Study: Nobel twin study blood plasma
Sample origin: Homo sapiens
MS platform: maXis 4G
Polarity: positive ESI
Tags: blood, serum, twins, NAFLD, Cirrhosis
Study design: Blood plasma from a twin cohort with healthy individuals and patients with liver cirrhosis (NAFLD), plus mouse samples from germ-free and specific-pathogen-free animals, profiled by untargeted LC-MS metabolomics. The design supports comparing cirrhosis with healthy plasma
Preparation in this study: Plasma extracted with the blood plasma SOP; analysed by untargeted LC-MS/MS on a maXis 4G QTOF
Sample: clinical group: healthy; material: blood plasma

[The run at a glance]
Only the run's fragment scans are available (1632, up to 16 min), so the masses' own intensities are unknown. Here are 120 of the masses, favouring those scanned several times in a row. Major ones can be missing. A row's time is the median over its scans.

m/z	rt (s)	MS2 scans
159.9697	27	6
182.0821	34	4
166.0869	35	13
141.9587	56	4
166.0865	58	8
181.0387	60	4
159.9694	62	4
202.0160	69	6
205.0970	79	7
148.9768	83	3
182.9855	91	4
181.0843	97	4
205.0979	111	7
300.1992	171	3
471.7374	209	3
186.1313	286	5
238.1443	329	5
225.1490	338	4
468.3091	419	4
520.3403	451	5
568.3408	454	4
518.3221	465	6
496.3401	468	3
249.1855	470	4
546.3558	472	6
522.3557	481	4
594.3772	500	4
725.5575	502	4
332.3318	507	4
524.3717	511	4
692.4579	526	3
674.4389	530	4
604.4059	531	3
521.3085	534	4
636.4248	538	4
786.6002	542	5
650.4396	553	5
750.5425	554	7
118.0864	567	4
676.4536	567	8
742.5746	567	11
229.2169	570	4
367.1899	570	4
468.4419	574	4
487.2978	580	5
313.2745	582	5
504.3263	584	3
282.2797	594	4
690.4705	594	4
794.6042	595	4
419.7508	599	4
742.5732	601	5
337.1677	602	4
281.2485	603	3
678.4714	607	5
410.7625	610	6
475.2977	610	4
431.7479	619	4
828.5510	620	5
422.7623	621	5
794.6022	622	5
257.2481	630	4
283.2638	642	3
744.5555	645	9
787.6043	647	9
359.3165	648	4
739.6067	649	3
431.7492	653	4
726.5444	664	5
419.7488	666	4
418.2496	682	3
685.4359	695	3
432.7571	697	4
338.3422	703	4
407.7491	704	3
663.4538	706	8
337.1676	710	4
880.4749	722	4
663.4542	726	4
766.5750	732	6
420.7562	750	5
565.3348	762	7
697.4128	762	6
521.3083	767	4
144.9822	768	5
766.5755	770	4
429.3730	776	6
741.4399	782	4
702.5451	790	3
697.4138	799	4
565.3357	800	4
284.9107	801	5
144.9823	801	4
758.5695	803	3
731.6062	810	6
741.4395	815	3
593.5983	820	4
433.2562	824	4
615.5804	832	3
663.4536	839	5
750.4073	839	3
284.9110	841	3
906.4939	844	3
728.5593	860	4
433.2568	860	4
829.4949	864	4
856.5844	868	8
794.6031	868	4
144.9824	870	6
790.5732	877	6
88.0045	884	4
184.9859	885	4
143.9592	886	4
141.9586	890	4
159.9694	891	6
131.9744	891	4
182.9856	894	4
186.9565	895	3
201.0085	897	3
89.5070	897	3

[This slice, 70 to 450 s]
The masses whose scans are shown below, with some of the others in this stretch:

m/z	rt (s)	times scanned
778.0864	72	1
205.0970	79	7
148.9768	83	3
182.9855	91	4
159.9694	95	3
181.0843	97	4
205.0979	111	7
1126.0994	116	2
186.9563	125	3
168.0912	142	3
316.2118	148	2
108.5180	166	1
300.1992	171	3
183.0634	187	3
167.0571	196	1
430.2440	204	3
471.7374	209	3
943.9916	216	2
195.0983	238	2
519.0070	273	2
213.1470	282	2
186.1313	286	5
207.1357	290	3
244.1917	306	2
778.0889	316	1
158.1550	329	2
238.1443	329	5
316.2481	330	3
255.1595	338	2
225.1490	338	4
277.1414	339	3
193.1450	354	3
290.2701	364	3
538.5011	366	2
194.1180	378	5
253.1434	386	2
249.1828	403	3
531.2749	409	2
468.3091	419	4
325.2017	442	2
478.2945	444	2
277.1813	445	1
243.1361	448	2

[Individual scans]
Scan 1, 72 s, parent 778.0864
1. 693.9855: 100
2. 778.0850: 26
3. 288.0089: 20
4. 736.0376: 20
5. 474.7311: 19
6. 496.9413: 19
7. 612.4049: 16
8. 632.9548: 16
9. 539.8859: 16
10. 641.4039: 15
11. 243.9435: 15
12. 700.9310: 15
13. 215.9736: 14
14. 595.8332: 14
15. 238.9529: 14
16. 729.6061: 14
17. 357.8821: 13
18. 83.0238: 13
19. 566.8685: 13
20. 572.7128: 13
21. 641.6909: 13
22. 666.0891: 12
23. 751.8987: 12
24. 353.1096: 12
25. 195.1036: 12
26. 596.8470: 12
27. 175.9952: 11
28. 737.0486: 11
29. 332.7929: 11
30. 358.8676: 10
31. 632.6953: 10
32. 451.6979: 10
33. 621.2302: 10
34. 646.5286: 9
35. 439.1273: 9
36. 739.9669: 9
Losses from the precursor: C3H6 to 736.0376.

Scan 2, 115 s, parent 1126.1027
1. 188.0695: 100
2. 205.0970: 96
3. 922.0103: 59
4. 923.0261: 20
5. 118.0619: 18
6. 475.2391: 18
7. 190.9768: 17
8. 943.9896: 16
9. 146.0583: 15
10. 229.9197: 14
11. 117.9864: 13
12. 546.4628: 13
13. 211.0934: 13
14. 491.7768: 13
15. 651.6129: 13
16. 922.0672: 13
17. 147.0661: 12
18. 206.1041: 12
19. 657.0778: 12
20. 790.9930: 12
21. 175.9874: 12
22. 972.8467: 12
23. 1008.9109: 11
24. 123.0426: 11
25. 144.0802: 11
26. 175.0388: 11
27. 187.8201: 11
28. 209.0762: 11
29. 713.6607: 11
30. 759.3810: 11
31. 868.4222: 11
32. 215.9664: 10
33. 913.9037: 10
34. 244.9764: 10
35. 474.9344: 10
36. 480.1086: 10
Losses from the precursor: C8H13NO5 to 923.0261.

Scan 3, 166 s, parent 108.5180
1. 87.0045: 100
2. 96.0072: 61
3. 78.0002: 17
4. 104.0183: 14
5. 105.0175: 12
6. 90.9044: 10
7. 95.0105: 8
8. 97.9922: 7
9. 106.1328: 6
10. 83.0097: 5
No confident match or formula.

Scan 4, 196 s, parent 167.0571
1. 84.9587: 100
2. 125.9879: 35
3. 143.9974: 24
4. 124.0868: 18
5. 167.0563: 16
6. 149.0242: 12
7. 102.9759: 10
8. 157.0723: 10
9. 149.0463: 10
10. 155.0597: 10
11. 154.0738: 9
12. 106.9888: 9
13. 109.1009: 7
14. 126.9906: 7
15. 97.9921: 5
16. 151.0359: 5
Ion formula probably C6H7N4O2+. Some main peaks are unassigned, so the spectrum may be mixed.

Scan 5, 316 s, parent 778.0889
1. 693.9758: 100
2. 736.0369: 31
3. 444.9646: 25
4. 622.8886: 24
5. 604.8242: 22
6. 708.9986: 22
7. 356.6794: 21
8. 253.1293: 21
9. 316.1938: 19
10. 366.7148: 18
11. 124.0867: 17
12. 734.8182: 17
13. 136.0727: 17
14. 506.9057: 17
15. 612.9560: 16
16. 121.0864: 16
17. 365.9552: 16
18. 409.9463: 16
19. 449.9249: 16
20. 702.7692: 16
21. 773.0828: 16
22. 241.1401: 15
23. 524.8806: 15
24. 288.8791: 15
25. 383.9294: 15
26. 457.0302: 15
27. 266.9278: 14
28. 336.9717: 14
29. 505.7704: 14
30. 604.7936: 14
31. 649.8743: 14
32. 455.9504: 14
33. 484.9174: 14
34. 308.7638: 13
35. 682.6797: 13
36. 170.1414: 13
Unassigned.

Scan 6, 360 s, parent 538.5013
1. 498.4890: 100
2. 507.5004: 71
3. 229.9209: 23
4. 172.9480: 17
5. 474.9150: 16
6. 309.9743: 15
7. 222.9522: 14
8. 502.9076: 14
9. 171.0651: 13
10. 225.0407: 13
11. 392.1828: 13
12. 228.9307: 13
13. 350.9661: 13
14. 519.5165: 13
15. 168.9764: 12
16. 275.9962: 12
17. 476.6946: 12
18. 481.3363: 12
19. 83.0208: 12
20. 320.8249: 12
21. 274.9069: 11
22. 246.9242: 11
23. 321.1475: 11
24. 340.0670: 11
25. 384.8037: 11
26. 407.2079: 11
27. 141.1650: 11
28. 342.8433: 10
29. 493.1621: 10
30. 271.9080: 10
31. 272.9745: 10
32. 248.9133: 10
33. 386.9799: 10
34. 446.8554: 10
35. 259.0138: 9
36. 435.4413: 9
Reads as inorganic or metal-containing ion.

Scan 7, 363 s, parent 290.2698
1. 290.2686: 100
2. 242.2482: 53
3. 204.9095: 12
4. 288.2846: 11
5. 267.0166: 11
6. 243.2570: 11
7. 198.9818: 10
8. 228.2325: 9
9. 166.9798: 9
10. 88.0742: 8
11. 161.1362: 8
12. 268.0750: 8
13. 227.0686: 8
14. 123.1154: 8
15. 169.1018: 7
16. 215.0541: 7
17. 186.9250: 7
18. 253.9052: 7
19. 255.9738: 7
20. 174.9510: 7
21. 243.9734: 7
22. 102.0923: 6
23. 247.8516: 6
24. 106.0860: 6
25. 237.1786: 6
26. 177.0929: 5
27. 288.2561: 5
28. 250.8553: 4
Ion formula probably C16H36NO3+. This scan alone may not settle the call.

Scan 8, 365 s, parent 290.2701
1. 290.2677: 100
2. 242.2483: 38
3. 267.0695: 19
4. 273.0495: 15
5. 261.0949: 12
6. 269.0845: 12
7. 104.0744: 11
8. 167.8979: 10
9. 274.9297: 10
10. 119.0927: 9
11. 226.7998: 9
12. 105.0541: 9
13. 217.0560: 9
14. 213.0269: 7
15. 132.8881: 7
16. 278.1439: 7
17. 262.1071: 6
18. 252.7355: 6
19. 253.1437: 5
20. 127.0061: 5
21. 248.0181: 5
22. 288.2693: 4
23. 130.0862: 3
Ion formula probably C16H36NO3+. This scan alone may not settle the call.

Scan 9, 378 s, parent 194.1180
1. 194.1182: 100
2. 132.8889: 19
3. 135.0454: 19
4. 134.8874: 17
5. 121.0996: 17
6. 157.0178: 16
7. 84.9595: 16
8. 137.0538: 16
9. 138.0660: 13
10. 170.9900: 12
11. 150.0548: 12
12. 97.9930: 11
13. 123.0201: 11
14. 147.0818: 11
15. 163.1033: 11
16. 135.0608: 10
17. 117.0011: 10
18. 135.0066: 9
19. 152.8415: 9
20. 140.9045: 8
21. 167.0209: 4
Ion formula probably C11H16NO2+. This scan alone may not settle the call.

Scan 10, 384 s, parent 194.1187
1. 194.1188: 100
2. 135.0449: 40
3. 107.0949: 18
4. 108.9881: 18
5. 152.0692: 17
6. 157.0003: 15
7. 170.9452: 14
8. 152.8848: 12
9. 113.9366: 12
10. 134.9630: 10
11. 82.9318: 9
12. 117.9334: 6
Ion formula probably C11H16NO2+. This scan alone may not settle the call.

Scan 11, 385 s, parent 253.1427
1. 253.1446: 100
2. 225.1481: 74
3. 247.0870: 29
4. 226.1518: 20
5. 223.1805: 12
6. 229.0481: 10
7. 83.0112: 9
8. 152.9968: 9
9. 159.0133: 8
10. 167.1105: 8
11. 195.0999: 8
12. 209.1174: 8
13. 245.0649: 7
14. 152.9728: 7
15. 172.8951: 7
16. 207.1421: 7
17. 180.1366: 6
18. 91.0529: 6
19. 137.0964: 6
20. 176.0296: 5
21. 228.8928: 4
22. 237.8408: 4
Losses from the precursor: CO to 225.1481.

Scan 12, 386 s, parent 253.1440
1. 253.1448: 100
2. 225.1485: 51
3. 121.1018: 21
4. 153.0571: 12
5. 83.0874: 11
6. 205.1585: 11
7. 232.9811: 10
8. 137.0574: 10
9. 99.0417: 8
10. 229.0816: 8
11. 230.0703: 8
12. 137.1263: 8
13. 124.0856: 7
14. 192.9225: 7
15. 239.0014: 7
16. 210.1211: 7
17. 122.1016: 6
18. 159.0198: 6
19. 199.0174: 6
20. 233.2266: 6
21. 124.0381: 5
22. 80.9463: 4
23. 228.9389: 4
Losses from the precursor: CO to 225.1485, C5H8O4 to 121.1018.

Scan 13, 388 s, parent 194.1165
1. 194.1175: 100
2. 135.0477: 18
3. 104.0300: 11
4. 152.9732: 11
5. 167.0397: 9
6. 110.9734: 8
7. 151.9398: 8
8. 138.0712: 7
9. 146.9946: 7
Ion formula probably C11H16NO2+. This scan alone may not settle the call.

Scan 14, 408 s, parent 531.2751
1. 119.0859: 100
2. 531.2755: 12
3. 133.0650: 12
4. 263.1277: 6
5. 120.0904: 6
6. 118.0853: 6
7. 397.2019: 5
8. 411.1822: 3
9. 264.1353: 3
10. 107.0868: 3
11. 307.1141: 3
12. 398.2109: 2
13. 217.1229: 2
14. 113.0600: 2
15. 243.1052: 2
Ion formula probably C28H44NaO6S+. Another ion of the same compound would help confirm this.
Peak formulas, by exact mass: 119.0859: C9H11+ | 133.0650: C9H9O+ | 263.1277: C15H19O4+ | 397.2019: C19H34NaO5S+ | 531.2755: C28H44NaO6S+ (precursor)

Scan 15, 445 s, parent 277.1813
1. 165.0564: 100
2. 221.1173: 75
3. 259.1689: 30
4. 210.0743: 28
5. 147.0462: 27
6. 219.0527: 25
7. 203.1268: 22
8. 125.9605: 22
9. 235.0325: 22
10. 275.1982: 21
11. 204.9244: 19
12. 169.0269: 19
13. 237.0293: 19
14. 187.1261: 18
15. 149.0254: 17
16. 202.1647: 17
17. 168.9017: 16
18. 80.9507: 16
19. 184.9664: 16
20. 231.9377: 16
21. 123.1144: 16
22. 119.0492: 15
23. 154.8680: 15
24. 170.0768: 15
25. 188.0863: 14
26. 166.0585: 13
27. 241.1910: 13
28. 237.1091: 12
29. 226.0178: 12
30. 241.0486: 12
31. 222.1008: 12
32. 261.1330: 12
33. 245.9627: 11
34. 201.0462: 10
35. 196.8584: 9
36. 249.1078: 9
Ion formula probably C17H25O3+. This scan alone may not settle the call. Some main peaks are unassigned, so the spectrum may be mixed.

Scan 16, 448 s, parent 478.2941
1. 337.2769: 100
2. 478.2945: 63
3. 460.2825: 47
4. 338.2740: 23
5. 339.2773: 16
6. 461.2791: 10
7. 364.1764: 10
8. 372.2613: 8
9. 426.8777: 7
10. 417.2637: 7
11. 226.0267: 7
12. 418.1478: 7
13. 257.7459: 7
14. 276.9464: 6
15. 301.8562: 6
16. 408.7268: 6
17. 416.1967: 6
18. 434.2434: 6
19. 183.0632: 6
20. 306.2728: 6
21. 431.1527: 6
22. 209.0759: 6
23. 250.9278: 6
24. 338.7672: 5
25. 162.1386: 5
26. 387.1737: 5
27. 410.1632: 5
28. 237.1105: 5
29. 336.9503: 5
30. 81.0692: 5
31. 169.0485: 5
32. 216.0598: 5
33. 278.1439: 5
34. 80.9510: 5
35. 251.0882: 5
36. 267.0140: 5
Ion formula probably C23H45NO7P+.

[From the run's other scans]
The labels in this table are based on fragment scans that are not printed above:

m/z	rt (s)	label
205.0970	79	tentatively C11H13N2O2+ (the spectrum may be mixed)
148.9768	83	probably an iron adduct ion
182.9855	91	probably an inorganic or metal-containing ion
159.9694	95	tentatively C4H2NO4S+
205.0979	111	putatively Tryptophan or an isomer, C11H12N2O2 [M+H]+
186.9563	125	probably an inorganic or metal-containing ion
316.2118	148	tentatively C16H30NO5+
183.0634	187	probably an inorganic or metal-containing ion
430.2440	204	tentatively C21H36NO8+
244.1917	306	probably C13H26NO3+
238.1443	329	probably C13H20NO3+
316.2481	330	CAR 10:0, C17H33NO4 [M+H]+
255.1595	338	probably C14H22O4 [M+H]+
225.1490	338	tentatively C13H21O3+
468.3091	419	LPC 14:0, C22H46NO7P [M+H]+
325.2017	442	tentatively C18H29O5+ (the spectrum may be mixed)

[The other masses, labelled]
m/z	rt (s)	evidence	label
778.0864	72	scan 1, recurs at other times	unassigned (perhaps background, or a peak's tail)
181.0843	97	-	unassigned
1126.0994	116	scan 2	unassigned
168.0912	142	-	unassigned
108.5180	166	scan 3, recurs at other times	unassigned (perhaps background, or a peak's tail)
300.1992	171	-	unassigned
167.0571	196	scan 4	tentatively C6H7N4O2+ (the spectrum may be mixed)
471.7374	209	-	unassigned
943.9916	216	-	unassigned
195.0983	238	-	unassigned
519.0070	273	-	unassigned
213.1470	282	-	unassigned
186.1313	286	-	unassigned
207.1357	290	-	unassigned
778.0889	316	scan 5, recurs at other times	unassigned (perhaps background, or a peak's tail)
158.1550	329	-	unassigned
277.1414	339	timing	probably [M+Na]+ of the molecule that gives 255.1595 (C14H22O4)
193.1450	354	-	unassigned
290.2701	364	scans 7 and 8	tentatively C16H36NO3+
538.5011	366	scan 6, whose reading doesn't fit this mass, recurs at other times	unassigned (perhaps background, or a peak's tail)
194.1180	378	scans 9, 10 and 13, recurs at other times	tentatively C11H16NO2+ (perhaps background, or a peak's tail)
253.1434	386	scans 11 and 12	unassigned
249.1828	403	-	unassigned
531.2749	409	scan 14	tentatively C28H44NaO6S+
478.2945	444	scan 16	tentatively C23H45NO7P+
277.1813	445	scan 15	tentatively C17H25O3+ (the spectrum may be mixed)
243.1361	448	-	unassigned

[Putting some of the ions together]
- At 338 s, 2 masses probably come from one molecule, C14H22O4: 255.1595 [M+H]+ and 277.1414 [M+Na]+.